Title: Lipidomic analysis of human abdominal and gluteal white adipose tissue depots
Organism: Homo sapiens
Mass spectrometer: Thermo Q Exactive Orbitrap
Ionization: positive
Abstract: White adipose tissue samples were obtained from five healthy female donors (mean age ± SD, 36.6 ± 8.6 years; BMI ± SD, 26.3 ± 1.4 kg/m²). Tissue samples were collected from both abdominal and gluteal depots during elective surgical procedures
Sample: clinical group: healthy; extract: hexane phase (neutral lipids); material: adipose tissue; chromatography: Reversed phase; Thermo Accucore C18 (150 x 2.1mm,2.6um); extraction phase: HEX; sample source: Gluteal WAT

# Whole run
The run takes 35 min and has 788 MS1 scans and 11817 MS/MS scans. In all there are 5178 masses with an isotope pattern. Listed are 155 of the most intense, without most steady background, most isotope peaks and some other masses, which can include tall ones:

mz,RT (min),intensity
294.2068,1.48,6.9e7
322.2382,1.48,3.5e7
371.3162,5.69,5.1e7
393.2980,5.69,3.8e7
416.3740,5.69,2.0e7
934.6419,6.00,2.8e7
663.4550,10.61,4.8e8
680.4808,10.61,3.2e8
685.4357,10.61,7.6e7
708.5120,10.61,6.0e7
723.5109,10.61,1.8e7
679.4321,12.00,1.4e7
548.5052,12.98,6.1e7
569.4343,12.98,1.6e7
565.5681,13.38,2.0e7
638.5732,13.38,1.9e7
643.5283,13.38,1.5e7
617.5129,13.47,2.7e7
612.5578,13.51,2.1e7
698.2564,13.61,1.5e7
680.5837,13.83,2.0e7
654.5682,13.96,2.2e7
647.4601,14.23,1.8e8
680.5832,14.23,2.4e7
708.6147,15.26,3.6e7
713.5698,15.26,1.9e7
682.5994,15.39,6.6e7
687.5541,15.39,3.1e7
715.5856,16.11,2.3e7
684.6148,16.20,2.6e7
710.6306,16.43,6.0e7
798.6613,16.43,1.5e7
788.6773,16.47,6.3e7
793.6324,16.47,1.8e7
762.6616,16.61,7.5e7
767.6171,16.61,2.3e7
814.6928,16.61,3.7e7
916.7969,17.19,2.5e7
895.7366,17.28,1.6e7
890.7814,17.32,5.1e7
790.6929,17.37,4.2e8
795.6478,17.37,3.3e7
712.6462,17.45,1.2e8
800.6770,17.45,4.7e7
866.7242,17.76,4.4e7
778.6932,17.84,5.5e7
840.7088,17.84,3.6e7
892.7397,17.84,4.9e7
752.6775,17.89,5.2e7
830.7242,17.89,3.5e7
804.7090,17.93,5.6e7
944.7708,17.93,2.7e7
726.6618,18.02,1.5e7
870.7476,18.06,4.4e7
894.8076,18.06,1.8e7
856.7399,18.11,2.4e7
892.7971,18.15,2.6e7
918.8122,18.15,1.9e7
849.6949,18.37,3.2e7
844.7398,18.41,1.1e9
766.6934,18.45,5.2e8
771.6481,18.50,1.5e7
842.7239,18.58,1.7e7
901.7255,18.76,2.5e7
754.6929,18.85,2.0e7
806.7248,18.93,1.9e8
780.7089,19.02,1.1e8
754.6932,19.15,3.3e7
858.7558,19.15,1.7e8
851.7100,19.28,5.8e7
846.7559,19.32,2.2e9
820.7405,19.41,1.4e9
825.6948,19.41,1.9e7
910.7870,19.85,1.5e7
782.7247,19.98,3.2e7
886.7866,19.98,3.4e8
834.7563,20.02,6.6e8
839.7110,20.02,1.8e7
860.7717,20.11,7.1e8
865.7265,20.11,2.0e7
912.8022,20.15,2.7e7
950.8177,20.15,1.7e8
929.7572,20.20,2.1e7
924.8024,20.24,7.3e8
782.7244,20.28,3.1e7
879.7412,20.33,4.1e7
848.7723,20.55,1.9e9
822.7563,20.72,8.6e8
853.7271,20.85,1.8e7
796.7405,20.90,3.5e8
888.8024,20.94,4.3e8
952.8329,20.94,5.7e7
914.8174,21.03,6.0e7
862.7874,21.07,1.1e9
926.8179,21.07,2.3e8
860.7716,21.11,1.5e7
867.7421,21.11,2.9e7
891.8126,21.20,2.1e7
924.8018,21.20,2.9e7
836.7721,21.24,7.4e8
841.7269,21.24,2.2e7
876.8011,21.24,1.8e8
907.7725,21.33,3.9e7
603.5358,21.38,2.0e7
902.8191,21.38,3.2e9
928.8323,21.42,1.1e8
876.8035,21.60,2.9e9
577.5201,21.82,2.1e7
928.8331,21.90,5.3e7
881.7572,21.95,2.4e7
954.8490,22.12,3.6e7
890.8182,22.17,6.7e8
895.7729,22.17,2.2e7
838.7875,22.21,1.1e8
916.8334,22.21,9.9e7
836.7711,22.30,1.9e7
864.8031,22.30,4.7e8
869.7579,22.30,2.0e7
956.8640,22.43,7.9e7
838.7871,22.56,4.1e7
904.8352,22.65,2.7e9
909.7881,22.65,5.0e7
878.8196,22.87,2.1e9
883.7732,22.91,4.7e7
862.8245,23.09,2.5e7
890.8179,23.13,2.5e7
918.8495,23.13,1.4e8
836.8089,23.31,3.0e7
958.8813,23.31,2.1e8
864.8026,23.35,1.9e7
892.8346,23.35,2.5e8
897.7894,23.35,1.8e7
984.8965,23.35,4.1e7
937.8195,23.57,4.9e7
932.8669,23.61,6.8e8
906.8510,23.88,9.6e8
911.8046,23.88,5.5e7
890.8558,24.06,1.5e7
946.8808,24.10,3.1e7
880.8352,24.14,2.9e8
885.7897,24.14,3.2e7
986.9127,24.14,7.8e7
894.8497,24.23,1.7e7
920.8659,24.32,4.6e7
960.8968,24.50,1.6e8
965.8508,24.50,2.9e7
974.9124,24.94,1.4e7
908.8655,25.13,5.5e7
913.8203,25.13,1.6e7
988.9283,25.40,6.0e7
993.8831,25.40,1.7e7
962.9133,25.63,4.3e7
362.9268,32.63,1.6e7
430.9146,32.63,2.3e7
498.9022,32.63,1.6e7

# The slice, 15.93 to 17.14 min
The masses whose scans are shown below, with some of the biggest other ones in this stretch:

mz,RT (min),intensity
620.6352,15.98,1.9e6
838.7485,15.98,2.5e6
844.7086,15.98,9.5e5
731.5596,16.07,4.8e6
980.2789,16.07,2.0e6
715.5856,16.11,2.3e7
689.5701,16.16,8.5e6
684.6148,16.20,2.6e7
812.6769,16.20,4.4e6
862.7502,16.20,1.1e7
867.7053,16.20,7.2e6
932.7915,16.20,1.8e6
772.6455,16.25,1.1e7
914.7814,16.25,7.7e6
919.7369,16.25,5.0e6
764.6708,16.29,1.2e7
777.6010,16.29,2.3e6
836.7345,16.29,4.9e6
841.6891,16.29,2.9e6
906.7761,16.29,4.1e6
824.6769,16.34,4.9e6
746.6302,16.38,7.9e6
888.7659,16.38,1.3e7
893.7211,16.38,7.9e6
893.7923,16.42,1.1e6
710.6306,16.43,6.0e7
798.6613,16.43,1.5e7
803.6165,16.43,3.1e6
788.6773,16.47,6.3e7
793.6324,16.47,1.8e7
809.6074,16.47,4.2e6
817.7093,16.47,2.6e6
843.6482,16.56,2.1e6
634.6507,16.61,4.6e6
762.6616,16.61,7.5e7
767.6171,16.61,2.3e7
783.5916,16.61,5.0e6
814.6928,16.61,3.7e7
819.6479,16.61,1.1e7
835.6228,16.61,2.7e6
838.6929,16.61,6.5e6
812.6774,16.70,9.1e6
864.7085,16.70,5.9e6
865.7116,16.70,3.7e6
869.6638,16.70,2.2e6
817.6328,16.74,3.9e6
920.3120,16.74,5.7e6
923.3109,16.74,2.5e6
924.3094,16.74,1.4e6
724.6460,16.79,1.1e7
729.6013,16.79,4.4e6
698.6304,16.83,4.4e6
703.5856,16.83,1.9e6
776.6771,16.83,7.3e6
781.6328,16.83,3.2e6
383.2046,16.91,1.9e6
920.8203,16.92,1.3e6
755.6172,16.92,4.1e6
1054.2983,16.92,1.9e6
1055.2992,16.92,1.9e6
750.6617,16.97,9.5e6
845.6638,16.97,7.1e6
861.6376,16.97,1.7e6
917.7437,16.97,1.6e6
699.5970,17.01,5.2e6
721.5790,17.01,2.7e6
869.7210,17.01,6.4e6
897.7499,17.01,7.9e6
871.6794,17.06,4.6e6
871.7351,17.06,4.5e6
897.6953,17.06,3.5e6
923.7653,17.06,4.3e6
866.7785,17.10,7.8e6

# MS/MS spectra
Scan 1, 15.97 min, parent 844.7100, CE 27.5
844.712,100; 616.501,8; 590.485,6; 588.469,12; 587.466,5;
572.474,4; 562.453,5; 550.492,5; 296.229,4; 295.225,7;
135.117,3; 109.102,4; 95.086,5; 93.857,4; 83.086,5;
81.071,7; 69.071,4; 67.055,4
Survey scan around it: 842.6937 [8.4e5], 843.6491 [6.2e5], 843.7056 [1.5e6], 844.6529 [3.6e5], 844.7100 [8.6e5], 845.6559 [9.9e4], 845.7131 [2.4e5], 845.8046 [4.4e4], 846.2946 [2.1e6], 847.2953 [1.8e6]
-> The ion is C51H96NaO7+. Likely class: Glycerolipids. What was isolated is the M+1 isotope of that ion.

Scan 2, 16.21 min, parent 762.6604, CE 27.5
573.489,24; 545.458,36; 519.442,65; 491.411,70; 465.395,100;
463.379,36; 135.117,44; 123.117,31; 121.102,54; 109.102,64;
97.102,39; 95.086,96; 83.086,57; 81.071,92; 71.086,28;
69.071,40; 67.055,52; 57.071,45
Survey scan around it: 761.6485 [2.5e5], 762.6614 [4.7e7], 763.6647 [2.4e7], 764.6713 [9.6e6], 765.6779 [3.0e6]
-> Level 3: TG 44:3 | C47H84O6 | [M+NH4]+. Only the total of carbons and double bonds is known.
Assigned peaks:
  m/z 57.071 C4H9+
  m/z 67.055 C5H7+
  m/z 69.071 C5H9+
  m/z 71.086 C5H11+
  m/z 81.071 C6H9+
  m/z 83.086 C6H11+
  m/z 95.086 C7H11+
  m/z 97.102 C7H13+
  m/z 109.102 C8H13+
  m/z 463.379 C29H51O4+
  m/z 465.395 C29H53O4+
  m/z 491.411 C31H55O4+
  m/z 519.442 C33H59O4+
  m/z 545.458 C35H61O4+
  m/z 573.489 C37H65O4+ loss of C10H23NO2

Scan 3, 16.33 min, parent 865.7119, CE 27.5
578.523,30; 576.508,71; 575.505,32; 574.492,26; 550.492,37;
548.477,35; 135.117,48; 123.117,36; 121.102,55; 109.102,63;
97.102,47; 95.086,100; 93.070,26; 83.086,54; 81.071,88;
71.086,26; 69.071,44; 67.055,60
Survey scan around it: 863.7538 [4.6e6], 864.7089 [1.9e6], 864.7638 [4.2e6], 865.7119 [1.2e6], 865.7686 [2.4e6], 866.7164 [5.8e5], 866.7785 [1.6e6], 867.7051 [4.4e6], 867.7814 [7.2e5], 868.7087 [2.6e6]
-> Ion formula probably C55H94NO6+. The spectrum may be mixed.

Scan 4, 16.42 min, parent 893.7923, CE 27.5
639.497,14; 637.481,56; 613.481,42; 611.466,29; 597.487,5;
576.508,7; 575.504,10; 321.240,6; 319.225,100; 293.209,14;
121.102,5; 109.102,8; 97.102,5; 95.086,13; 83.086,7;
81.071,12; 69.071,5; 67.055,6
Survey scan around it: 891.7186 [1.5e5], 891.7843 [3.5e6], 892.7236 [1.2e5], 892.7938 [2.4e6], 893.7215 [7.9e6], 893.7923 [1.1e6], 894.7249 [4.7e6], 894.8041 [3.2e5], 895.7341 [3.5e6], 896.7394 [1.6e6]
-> Fragments with one fitting formula: 109.102 C8H13+, 97.102 C7H13+, 95.086 C7H11+, 83.086 C6H11+, 81.071 C6H9+, 69.071 C5H9+, 67.055 C5H7+. No formula scored well. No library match. The spectrum may be mixed.

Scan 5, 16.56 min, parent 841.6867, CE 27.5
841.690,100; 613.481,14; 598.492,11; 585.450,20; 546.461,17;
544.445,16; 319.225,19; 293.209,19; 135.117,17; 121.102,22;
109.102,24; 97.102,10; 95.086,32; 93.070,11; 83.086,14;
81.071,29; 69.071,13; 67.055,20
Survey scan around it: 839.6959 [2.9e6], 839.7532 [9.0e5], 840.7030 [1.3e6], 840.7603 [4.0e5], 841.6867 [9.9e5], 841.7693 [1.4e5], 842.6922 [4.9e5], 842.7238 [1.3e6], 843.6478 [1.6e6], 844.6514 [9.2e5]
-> Ion formula probably C51H94NaO7+.
Assigned peaks:
  m/z 67.055 C5H7+
  m/z 69.071 C5H9+
  m/z 81.071 C6H9+
  m/z 83.086 C6H11+
  m/z 93.070 C7H9+
  m/z 95.086 C7H11+
  m/z 97.102 C7H13+
  m/z 109.102 C8H13+
  m/z 293.209 C16H30NaO3+
  m/z 319.225 C18H32NaO3+
  m/z 585.450 C35H62NaO5+
  m/z 613.481 C37H66NaO5+
  m/z 841.690 C51H94NaO7+ (precursor)

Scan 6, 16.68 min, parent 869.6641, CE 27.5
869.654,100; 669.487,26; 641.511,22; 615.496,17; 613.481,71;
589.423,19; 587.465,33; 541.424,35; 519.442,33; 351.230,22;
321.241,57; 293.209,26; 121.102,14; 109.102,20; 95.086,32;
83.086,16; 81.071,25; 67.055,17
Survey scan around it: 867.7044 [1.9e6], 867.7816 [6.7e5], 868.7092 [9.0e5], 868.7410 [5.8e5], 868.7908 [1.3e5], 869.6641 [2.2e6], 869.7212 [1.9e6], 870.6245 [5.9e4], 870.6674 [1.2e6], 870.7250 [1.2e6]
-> The ion is C55H90NaO6+. Likely class: Glycerolipids.
Assigned peaks:
  m/z 67.055 C5H7+
  m/z 81.071 C6H9+
  m/z 83.086 C6H11+
  m/z 95.086 C7H11+
  m/z 109.102 C8H13+
  m/z 293.209 C16H30NaO3+
  m/z 321.241 C18H34NaO3+
  m/z 351.230 C22H32NaO2+
  m/z 541.424 C33H58NaO4+
  m/z 669.487 C43H66NaO4+

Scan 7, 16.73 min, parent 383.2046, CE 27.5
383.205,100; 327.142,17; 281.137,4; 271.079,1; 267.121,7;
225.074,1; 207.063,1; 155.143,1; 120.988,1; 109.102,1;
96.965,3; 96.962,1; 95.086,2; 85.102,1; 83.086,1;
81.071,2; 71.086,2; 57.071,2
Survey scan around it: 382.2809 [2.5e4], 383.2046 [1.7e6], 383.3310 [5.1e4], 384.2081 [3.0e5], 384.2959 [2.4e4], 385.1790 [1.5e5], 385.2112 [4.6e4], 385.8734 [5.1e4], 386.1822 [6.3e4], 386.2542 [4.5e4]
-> [M+Na]+ of C18H32O7, probably Tributyl citrate, CCCCOC(=O)CC(O)(CC(=O)OCCCC)C(=O)OCCCC. Likely class: Carboxylic acids and derivatives.
Assigned peaks:
  m/z 57.071 C4H9+ from *CCCC
  m/z 71.086 C5H11+
  m/z 81.071 C6H9+
  m/z 83.086 C6H11+
  m/z 85.102 C6H13+
  m/z 95.086 C7H11+
  m/z 109.102 C8H13+
  m/z 155.143 C10H19O+
  m/z 207.063 C9H12NaO4+ loss of C9H20O3
  m/z 225.074 C9H14NaO5+ loss of C9H18O2
  m/z 267.121 C12H20NaO5+ loss of C6H12O2
  m/z 281.137 C13H22NaO5+ loss of C5H10O2
  m/z 327.142 C14H24NaO7+ loss of C4H8
  m/z 383.205 C18H32NaO7+ (precursor)
Ranked candidates for C18H32O7 [M+Na]+:
  0.87 Tributyl citrate, CCCCOC(=O)CC(O)(CC(=O)OCCCC)C(=O)OCCCC
  0.06 tris(2-methylpropyl) 2-hydroxypropane-1,2,3-tricarboxylate, CC(C)COC(=O)CC(O)(CC(=O)OCC(C)C)C(=O)OCC(C)C
  0.07 other

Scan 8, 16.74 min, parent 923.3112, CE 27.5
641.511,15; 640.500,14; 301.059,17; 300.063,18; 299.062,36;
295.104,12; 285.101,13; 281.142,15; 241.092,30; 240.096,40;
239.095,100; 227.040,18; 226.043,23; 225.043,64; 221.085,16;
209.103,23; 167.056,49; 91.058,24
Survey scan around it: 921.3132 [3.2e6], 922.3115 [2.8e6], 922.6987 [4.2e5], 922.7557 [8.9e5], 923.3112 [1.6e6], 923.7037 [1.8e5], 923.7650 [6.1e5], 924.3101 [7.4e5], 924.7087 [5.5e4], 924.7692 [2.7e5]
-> No formula scored well. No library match.

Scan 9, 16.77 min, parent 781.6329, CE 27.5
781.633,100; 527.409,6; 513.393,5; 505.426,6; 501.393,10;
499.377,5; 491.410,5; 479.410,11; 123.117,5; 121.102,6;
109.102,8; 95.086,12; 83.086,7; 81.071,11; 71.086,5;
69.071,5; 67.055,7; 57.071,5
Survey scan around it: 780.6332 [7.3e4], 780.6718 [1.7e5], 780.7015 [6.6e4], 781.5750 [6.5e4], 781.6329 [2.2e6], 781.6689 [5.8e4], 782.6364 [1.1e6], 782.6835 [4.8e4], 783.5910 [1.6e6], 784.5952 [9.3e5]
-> Ion formula probably C48H86NaO6+.
Assigned peaks:
  m/z 57.071 C4H9+
  m/z 67.055 C5H7+
  m/z 69.071 C5H9+
  m/z 71.086 C5H11+
  m/z 81.071 C6H9+
  m/z 83.086 C6H11+
  m/z 95.086 C7H11+
  m/z 109.102 C8H13+
  m/z 491.410 C29H56NaO4+
  m/z 499.377 C30H52NaO4+
  m/z 501.393 C30H54NaO4+
  m/z 513.393 C31H54NaO4+
  m/z 527.409 C32H56NaO4+
  m/z 781.633 C48H86NaO6+ (precursor)

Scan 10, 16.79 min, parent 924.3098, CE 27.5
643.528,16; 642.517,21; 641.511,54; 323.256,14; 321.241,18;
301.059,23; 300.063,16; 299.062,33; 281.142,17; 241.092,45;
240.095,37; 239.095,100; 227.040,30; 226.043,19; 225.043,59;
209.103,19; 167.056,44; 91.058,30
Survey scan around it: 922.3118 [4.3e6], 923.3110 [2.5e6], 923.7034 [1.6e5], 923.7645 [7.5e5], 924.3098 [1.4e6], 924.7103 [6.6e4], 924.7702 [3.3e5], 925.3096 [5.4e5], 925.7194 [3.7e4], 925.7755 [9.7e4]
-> No formula scored well. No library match.

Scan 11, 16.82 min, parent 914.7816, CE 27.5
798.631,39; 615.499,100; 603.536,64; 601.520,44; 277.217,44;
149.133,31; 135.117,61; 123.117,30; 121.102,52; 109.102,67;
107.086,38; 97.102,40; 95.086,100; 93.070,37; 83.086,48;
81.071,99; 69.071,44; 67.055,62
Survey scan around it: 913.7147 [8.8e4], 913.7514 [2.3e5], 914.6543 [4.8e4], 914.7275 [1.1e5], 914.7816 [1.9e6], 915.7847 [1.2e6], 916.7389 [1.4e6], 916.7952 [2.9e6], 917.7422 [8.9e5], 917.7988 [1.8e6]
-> Ion formula probably C57H104NO7+.
Assigned peaks:
  m/z 67.055 C5H7+
  m/z 69.071 C5H9+
  m/z 81.071 C6H9+
  m/z 83.086 C6H11+
  m/z 93.070 C7H9+
  m/z 95.086 C7H11+
  m/z 97.102 C7H13+
  m/z 107.086 C8H11+
  m/z 109.102 C8H13+
  m/z 277.217 C18H29O2+
  m/z 601.520 C39H69O4+
  m/z 603.536 C39H71O4+
  m/z 615.499 C39H67O5+

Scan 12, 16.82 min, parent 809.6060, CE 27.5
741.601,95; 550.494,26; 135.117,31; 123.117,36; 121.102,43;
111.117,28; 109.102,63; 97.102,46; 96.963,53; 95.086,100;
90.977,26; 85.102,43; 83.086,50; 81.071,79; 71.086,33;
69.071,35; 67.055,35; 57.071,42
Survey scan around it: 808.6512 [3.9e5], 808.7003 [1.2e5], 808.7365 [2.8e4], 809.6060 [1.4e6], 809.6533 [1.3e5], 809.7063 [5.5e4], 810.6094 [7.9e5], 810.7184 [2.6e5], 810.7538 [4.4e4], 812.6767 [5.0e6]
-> Ion formula probably C49H86KO6+.
Assigned peaks:
  m/z 57.071 C4H9+
  m/z 67.055 C5H7+
  m/z 69.071 C5H9+
  m/z 71.086 C5H11+
  m/z 81.071 C6H9+
  m/z 83.086 C6H11+
  m/z 85.102 C6H13+
  m/z 95.086 C7H11+
  m/z 97.102 C7H13+
  m/z 109.102 C8H13+
  m/z 111.117 C8H15+

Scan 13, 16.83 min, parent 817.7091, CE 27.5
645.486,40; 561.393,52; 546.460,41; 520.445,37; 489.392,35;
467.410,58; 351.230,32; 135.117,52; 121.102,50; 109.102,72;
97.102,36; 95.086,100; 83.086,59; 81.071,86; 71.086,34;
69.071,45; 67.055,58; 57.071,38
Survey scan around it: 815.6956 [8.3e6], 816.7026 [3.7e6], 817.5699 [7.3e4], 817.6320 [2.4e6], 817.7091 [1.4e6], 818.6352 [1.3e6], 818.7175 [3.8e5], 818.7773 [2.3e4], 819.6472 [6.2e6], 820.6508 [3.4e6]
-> A weak lead: SM 42:1;O2, C47H95N2O6P, [M+H]+. What was isolated is the M+2 isotope of that ion. The spectrum may be mixed.

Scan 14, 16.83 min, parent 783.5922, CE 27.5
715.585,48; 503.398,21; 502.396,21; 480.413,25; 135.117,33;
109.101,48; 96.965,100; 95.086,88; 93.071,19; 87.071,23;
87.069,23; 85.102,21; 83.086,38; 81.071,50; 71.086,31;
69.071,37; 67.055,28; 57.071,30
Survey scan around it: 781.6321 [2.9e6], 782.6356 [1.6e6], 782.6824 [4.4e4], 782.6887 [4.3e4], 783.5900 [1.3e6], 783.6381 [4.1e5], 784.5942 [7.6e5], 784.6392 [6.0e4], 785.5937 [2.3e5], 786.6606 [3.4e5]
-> This mass peaks at the same time as that of scan 2, and together they fit one molecule, C47H84O6, as [M+NH4]+ there and [M+K]+ here. That would make the ion C47H84KO6+.
Assigned peaks:
  m/z 57.071 C4H9+
  m/z 67.055 C5H7+
  m/z 69.071 C5H9+
  m/z 71.086 C5H11+
  m/z 81.071 C6H9+
  m/z 83.086 C6H11+
  m/z 85.102 C6H13+
  m/z 93.071 C7H9+
  m/z 95.086 C7H11+
  m/z 109.101 C8H13+
  m/z 480.413 C32H57K+•
  m/z 502.396 C34H55K+•

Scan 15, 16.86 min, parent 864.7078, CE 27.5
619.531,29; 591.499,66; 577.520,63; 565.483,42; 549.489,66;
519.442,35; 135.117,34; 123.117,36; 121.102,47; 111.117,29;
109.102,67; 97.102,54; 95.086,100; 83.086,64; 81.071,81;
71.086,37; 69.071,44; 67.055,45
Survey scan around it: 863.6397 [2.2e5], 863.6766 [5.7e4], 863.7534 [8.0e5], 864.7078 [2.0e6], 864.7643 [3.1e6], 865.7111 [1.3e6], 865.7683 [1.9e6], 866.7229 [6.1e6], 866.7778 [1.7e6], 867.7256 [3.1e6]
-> Ion formula probably C55H94NO6+. The spectrum may be mixed.
Assigned peaks:
  m/z 67.055 C5H7+
  m/z 69.071 C5H9+
  m/z 71.086 C5H11+
  m/z 81.071 C6H9+
  m/z 83.086 C6H11+
  m/z 95.086 C7H11+
  m/z 97.102 C7H13+
  m/z 109.102 C8H13+
  m/z 111.117 C8H15+
  m/z 519.442 C33H59O4+
  m/z 549.489 C35H65O4+
  m/z 565.483 C35H65O5+
  m/z 577.520 C37H69O4+
  m/z 591.499 C37H67O5+
  m/z 619.531 C39H71O5+

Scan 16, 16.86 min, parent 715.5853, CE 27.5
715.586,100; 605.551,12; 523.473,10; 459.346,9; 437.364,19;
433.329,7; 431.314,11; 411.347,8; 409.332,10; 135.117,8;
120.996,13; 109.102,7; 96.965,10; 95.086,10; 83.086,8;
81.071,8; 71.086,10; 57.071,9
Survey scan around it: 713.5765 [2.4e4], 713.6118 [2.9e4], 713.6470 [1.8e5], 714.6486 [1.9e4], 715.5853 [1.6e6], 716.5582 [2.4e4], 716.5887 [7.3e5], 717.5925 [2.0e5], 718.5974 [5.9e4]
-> C43H80NaO6+; most likely C43H80O6 as [M+Na]+. No structure assigned. This scan alone may not settle the call.
Assigned peaks:
  m/z 57.071 C4H9+
  m/z 71.086 C5H11+
  m/z 81.071 C6H9+
  m/z 83.086 C6H11+
  m/z 95.086 C7H11+
  m/z 109.102 C8H13+
  m/z 409.332 C23H46NaO4+
  m/z 411.347 C23H48NaO4+
  m/z 431.314 C25H44NaO4+
  m/z 459.346 C27H48NaO4+
  m/z 605.551 C37H74NaO4+ loss of C6H6O2
  m/z 715.586 C43H80NaO6+ (precursor)

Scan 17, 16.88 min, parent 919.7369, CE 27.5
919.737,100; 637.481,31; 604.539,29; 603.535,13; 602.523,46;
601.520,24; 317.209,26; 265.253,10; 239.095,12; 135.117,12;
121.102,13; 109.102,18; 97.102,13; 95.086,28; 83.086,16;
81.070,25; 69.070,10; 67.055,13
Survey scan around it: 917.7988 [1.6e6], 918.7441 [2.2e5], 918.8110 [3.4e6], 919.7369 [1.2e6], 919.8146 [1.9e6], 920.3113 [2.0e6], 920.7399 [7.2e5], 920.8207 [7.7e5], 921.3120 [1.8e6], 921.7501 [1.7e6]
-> Ion formula probably C57H100NaO7+. The spectrum may be mixed.
Assigned peaks:
  m/z 67.055 C5H7+
  m/z 69.070 C5H9+
  m/z 81.070 C6H9+
  m/z 83.086 C6H11+
  m/z 95.086 C7H11+
  m/z 97.102 C7H13+
  m/z 109.102 C8H13+
  m/z 265.253 C18H33O+
  m/z 603.535 C37H72NaO4+
  m/z 637.481 C39H66NaO5+
  m/z 919.737 C57H100NaO7+ (precursor)

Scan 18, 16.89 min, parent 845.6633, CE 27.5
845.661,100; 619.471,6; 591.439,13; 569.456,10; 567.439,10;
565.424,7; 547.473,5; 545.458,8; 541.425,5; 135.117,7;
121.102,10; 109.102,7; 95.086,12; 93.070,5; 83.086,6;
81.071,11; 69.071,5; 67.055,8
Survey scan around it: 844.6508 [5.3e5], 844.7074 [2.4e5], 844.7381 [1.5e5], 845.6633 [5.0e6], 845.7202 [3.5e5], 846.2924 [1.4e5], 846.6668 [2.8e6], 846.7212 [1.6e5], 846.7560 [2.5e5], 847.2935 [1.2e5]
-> Fragments with one fitting formula: 109.102 C8H13+, 95.086 C7H11+, 93.070 C7H9+, 83.086 C6H11+, 81.071 C6H9+, 69.071 C5H9+, 67.055 C5H7+. No formula scored well. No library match.

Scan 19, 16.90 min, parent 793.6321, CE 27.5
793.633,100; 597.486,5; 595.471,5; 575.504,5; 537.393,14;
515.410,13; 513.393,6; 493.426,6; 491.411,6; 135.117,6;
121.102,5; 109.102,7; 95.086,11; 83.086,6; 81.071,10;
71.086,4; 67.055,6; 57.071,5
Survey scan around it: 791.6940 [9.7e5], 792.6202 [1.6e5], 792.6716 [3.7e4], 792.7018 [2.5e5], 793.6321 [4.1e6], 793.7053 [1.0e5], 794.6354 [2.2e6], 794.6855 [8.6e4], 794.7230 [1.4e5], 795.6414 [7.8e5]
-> Appears at about the same time as scan 12, and the two masses fit one molecule, C49H86O6, as [M+K]+ there and [M+Na]+ here. The ion is then C49H86NaO6+.
Assigned peaks:
  m/z 57.071 C4H9+
  m/z 67.055 C5H7+
  m/z 71.086 C5H11+
  m/z 81.071 C6H9+
  m/z 83.086 C6H11+
  m/z 95.086 C7H11+
  m/z 109.102 C8H13+
  m/z 513.393 C31H54NaO4+
  m/z 515.410 C31H56NaO4+
  m/z 537.393 C33H54NaO4+
  m/z 595.471 C37H64NaO4+ loss of C12H22O2
  m/z 597.486 C37H66NaO4+ loss of C12H20O2
  m/z 793.633 C49H86NaO6+ (precursor)

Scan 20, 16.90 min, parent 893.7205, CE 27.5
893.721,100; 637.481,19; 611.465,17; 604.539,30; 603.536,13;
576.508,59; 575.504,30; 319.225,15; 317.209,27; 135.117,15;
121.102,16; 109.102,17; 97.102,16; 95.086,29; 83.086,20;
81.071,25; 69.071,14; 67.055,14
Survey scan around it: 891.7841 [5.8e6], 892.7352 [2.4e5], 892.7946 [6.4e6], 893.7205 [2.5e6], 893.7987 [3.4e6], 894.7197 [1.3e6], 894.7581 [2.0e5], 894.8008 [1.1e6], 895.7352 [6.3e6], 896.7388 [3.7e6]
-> The ion is C55H98NaO7+. Likely class: Glycerolipids. This scan alone may not settle the call. The spectrum may be mixed.
Assigned peaks:
  m/z 67.055 C5H7+
  m/z 69.071 C5H9+
  m/z 81.071 C6H9+
  m/z 83.086 C6H11+
  m/z 95.086 C7H11+
  m/z 97.102 C7H13+
  m/z 109.102 C8H13+
  m/z 319.225 C18H32NaO3+
  m/z 637.481 C39H66NaO5+
  m/z 893.721 C55H98NaO7+ (precursor)

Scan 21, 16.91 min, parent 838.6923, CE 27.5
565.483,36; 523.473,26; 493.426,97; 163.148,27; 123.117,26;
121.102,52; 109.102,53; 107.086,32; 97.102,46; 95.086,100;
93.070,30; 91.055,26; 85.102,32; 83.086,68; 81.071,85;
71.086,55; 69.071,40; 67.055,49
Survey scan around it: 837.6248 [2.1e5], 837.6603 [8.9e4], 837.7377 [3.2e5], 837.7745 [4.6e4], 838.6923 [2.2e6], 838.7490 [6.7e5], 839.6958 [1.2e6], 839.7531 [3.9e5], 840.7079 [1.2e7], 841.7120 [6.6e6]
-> C53H92NO6+; most likely C53H88O6 as [M+NH4]+. No structure assigned.
Assigned peaks:
  m/z 67.055 C5H7+
  m/z 69.071 C5H9+
  m/z 71.086 C5H11+
  m/z 81.071 C6H9+
  m/z 83.086 C6H11+
  m/z 85.102 C6H13+
  m/z 91.055 C7H7+
  m/z 93.070 C7H9+
  m/z 95.086 C7H11+
  m/z 97.102 C7H13+
  m/z 107.086 C8H11+
  m/z 109.102 C8H13+
  m/z 163.148 C12H19+
  m/z 493.426 C31H57O4+
  m/z 523.473 C33H63O4+

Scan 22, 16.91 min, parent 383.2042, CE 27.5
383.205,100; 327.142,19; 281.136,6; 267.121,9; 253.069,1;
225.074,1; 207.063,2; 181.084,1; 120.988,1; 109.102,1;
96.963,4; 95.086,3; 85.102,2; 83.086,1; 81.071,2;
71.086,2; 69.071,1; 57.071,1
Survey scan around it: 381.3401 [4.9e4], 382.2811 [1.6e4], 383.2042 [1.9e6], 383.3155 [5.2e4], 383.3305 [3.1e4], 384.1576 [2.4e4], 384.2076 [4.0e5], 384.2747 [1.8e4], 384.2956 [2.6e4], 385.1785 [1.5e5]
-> The ion is C18H32NaO7+.

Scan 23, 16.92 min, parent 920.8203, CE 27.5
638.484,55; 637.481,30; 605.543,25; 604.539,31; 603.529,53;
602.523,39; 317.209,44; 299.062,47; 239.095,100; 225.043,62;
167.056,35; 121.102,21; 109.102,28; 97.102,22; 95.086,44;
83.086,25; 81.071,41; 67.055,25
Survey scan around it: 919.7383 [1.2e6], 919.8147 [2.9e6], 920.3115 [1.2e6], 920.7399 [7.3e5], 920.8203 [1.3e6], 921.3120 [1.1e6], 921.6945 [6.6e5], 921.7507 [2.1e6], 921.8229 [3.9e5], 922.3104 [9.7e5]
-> Ion formula probably C57H108NO7+. What was isolated is the M+2 isotope of that ion. The spectrum may be mixed.

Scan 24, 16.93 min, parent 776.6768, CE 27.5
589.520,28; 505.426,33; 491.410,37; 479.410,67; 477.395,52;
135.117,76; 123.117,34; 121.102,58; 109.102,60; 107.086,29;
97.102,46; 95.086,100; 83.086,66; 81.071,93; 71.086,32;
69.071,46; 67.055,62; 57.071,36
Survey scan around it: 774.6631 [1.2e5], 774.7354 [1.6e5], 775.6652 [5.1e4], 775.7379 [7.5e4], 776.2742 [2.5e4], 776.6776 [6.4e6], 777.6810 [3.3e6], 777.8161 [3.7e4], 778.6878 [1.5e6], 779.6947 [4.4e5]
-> Lipid: TG 45:3 (C48H86O6, [M+NH4]+).
Assigned peaks:
  m/z 57.071 C4H9+
  m/z 67.055 C5H7+
  m/z 69.071 C5H9+
  m/z 71.086 C5H11+
  m/z 81.071 C6H9+
  m/z 83.086 C6H11+
  m/z 95.086 C7H11+
  m/z 97.102 C7H13+
  m/z 107.086 C8H11+
  m/z 109.102 C8H13+
  m/z 477.395 C30H53O4+
  m/z 479.410 C30H55O4+
  m/z 491.410 C31H55O4+
  m/z 505.426 C32H57O4+
  m/z 589.520 C38H69O4+ loss of C10H21NO2

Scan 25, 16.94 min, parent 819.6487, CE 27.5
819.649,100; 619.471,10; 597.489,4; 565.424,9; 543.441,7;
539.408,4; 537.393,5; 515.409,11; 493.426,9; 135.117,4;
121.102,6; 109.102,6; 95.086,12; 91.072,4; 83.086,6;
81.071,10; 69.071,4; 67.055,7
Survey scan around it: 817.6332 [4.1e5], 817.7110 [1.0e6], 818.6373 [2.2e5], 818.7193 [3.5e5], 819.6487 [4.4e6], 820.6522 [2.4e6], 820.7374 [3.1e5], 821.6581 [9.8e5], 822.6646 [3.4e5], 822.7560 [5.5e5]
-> Ion formula probably C51H88NaO6+.
Assigned peaks:
  m/z 67.055 C5H7+
  m/z 69.071 C5H9+
  m/z 81.071 C6H9+
  m/z 83.086 C6H11+
  m/z 95.086 C7H11+
  m/z 109.102 C8H13+
  m/z 515.409 C31H56NaO4+
  m/z 537.393 C33H54NaO4+
  m/z 539.408 C33H56NaO4+
  m/z 543.441 C33H60NaO4+
  m/z 565.424 C35H58NaO4+
  m/z 619.471 C39H64NaO4+
  m/z 819.649 C51H88NaO6+ (precursor)

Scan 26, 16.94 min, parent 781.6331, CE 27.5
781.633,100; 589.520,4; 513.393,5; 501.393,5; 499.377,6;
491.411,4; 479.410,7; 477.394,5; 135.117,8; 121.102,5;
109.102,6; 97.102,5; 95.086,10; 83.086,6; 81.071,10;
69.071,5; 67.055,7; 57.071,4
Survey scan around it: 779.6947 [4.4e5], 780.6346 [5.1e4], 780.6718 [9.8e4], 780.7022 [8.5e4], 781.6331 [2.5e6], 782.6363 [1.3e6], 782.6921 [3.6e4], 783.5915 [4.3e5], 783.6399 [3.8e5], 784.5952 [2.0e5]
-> Elutes with scan 24, and the two masses fit one molecule, C48H86O6, as [M+NH4]+ there and [M+Na]+ here. That would make the ion C48H86NaO6+.
Assigned peaks:
  m/z 57.071 C4H9+
  m/z 67.055 C5H7+
  m/z 69.071 C5H9+
  m/z 81.071 C6H9+
  m/z 83.086 C6H11+
  m/z 95.086 C7H11+
  m/z 97.102 C7H13+
  m/z 109.102 C8H13+
  m/z 477.394 C28H54NaO4+
  m/z 499.377 C30H52NaO4+
  m/z 501.393 C30H54NaO4+
  m/z 513.393 C31H54NaO4+
  m/z 781.633 C48H86NaO6+ (precursor)

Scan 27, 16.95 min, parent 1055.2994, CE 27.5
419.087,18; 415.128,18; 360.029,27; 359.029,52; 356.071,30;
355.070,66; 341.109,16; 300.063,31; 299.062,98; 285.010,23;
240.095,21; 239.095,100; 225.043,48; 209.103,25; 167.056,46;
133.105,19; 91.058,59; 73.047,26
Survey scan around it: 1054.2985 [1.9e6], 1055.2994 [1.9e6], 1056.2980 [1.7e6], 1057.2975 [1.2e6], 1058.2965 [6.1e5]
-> Reads as siloxane background ion.

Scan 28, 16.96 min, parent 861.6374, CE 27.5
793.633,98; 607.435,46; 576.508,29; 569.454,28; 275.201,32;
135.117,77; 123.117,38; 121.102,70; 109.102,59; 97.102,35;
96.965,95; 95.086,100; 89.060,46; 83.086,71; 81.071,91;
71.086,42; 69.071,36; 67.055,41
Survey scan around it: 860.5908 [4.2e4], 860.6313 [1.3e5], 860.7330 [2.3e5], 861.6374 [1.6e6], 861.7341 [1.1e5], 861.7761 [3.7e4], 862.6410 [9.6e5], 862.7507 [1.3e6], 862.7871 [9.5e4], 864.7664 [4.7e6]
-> Ion formula probably C53H90KO6+.
Assigned peaks:
  m/z 67.055 C5H7+
  m/z 69.071 C5H9+
  m/z 71.086 C5H11+
  m/z 81.071 C6H9+
  m/z 83.086 C6H11+
  m/z 95.086 C7H11+
  m/z 97.102 C7H13+
  m/z 109.102 C8H13+
  m/z 275.201 C18H27O2+
  m/z 607.435 C34H64KO6+

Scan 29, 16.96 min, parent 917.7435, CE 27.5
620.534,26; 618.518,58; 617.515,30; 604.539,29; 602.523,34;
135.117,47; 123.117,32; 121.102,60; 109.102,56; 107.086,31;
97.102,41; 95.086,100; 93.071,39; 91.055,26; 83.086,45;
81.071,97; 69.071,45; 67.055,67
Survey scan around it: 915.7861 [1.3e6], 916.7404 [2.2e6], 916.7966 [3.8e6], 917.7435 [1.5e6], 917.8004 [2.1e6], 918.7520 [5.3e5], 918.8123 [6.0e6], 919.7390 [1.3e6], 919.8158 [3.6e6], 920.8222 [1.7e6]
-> Fragments with one fitting formula: 109.102 C8H13+, 107.086 C8H11+, 97.102 C7H13+, 95.086 C7H11+, 93.071 C7H9+, 91.055 C7H7+, 83.086 C6H11+, 81.071 C6H9+, 69.071 C5H9+, 67.055 C5H7+. Possible markers: 91.055 (benzyl or tropylium). No formula scored well. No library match. The spectrum may be mixed.

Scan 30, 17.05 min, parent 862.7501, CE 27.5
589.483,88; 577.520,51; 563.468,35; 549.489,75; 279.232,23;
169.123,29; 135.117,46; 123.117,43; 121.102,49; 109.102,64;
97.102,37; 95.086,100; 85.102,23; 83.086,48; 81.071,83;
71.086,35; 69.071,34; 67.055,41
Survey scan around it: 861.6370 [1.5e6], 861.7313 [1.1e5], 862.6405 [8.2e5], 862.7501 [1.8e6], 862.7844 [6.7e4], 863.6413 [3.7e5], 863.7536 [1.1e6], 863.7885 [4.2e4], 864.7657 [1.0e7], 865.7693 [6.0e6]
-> Ion formula probably C53H100NO7+.
Assigned peaks:
  m/z 67.055 C5H7+
  m/z 69.071 C5H9+
  m/z 71.086 C5H11+
  m/z 81.071 C6H9+
  m/z 83.086 C6H11+
  m/z 85.102 C6H13+
  m/z 95.086 C7H11+
  m/z 97.102 C7H13+
  m/z 109.102 C8H13+
  m/z 169.123 C10H17O2+
  m/z 279.232 C18H31O2+
  m/z 549.489 C35H65O4+
  m/z 563.468 C35H63O5+
  m/z 577.520 C37H69O4+
  m/z 589.483 C37H65O5+

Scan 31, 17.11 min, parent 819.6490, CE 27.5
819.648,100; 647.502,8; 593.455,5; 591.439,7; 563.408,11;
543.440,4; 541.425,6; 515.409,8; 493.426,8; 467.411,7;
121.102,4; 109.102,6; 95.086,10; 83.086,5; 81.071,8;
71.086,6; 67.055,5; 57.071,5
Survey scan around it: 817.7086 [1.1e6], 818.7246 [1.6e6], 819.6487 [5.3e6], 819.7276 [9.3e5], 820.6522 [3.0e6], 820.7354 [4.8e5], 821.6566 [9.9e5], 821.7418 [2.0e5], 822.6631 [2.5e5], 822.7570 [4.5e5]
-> Ion formula probably C51H88NaO6+.
Assigned peaks:
  m/z 57.071 C4H9+
  m/z 67.055 C5H7+
  m/z 71.086 C5H11+
  m/z 81.071 C6H9+
  m/z 83.086 C6H11+
  m/z 95.086 C7H11+
  m/z 109.102 C8H13+
  m/z 515.409 C31H56NaO4+
  m/z 541.425 C33H58NaO4+
  m/z 543.440 C33H60NaO4+
  m/z 563.408 C35H56NaO4+
  m/z 591.439 C37H60NaO4+
  m/z 593.455 C37H62NaO4+
  m/z 647.502 C41H68NaO4+ loss of C10H20O2
  m/z 819.648 C51H88NaO6+ (precursor)

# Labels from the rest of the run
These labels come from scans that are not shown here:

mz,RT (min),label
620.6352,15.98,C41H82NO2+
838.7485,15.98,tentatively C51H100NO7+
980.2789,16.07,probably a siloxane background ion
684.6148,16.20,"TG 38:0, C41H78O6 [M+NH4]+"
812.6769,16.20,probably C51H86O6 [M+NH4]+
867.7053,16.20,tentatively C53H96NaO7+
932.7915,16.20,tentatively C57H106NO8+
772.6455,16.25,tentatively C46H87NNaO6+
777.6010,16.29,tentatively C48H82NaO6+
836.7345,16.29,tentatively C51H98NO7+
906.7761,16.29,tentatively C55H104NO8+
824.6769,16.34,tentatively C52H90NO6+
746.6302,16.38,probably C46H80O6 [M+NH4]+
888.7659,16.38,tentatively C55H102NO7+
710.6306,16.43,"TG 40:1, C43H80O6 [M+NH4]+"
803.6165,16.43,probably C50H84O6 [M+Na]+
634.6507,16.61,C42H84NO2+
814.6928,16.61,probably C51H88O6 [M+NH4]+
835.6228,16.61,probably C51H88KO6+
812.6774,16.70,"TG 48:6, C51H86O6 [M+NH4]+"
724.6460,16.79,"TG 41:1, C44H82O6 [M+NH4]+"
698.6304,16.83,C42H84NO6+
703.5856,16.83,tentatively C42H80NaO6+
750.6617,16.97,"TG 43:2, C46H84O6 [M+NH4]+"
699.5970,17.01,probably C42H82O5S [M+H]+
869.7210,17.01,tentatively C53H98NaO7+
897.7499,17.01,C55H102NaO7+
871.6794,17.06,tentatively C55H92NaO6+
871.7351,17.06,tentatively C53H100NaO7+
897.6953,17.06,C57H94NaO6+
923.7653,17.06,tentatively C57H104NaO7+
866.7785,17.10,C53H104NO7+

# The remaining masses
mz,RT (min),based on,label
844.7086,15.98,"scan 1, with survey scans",probably an isotope peak of 843.7039
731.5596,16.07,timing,probably [M+K]+ of the molecule that gives 715.5856 (C43H80O6)
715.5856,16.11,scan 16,probably C43H80O6 [M+Na]+
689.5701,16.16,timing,probably [M+Na]+ of the molecule that gives 684.6148 (TG 38:0)
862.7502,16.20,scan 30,tentatively C53H100NO7+
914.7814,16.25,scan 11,tentatively C57H104NO7+
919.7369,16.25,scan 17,tentatively C57H100NaO7+ (the spectrum may be mixed)
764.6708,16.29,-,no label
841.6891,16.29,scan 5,tentatively C51H94NaO7+
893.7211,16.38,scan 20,probably C55H98NaO7+ (the spectrum may be mixed)
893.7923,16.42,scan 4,no label
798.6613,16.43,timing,probably [M+NH4]+ of the molecule that gives 803.6165 (C50H84O6)
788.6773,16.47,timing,probably [M+NH4]+ of the molecule that gives 809.6074 (tentatively C49H86O6)
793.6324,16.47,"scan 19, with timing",probably [M+Na]+ of the molecule that gives 809.6074 (tentatively C49H86O6)
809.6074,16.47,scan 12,"tentatively C49H86KO6+, which with 793.6324 and 788.6773 fits [M+K]+ of C49H86O6"
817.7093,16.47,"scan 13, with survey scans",probably an isotope peak of 814.6928
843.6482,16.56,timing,probably [M+Na]+ of the molecule that gives 838.6929 (C53H88O6)
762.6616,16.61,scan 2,"TG 44:3, C47H84O6 [M+NH4]+"
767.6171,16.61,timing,probably [M+Na]+ of the molecule that gives 762.6616 (TG 44:3)
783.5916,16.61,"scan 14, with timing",probably [M+K]+ of the molecule that gives 762.6616 (TG 44:3)
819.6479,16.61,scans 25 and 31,tentatively C51H88NaO6+
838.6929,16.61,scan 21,probably C53H88O6 [M+NH4]+
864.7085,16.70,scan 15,tentatively C55H94NO6+ (the spectrum may be mixed)
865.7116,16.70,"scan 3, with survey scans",probably an isotope peak of 864.7085
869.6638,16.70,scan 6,C55H90NaO6+
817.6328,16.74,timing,probably [M+Na]+ of the molecule that gives 812.6774 (TG 48:6)
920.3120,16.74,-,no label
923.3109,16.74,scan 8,no label
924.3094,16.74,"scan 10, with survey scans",probably an isotope peak of 923.3109
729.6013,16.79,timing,probably [M+Na]+ of the molecule that gives 724.6460 (TG 41:1)
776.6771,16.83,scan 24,"TG 45:3, C48H86O6 [M+NH4]+"
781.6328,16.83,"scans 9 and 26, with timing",probably [M+Na]+ of the molecule that gives 776.6771 (TG 45:3)
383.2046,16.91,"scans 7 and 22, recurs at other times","likely Tributyl citrate, C18H32O7 [M+Na]+, usually a lab contaminant (perhaps background, or a peak's tail)"
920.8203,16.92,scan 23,perhaps an isotope peak of C57H108NO7+
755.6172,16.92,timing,probably [M+Na]+ of the molecule that gives 750.6617 (TG 43:2)
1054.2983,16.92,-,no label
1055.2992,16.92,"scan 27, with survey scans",probably an isotope peak of 1054.2983
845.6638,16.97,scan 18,no label
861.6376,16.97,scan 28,tentatively C53H90KO6+
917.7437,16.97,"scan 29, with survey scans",probably an isotope peak of 916.7405
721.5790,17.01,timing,probably [M+Na]+ of the molecule that gives 699.5970 (C42H82O5S)

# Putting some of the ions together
- At 16.11 min, 2 masses probably come from one molecule, C43H80O6: 715.5856 [M+Na]+ and 731.5596 [M+K]+.
- At 16.20 min, 2 masses probably come from one molecule, TG 38:0 (C41H78O6): 684.6148 [M+NH4]+ and 689.5701 [M+Na]+.
- At 16.43 min, 2 masses probably come from one molecule, C50H84O6: 803.6165 [M+Na]+ and 798.6613 [M+NH4]+.
- At 16.47 min, 3 masses probably come from one molecule, C49H86O6: 809.6074 [M+K]+, 793.6324 [M+Na]+ and 788.6773 [M+NH4]+.
- At 16.61 min, 3 masses probably come from one molecule, TG 44:3 (C47H84O6): 762.6616 [M+NH4]+, 767.6171 [M+Na]+ and 783.5916 [M+K]+.
- At 16.61 min, 2 masses probably come from one molecule, C53H88O6: 838.6929 [M+NH4]+ and 843.6482 [M+Na]+.
- At 16.70 min, 2 masses probably come from one molecule, TG 48:6 (C51H86O6): 812.6774 [M+NH4]+ and 817.6328 [M+Na]+.
- At 16.79 min, 2 masses probably come from one molecule, TG 41:1 (C44H82O6): 724.6460 [M+NH4]+ and 729.6013 [M+Na]+.
- At 16.83 min, 2 masses probably come from one molecule, TG 45:3 (C48H86O6): 776.6771 [M+NH4]+ and 781.6328 [M+Na]+.
- At 16.97 min, 2 masses probably come from one molecule, TG 43:2 (C46H84O6): 750.6617 [M+NH4]+ and 755.6172 [M+Na]+.
- At 17.01 min, 2 masses probably come from one molecule, C42H82O5S: 699.5970 [M+H]+ and 721.5790 [M+Na]+.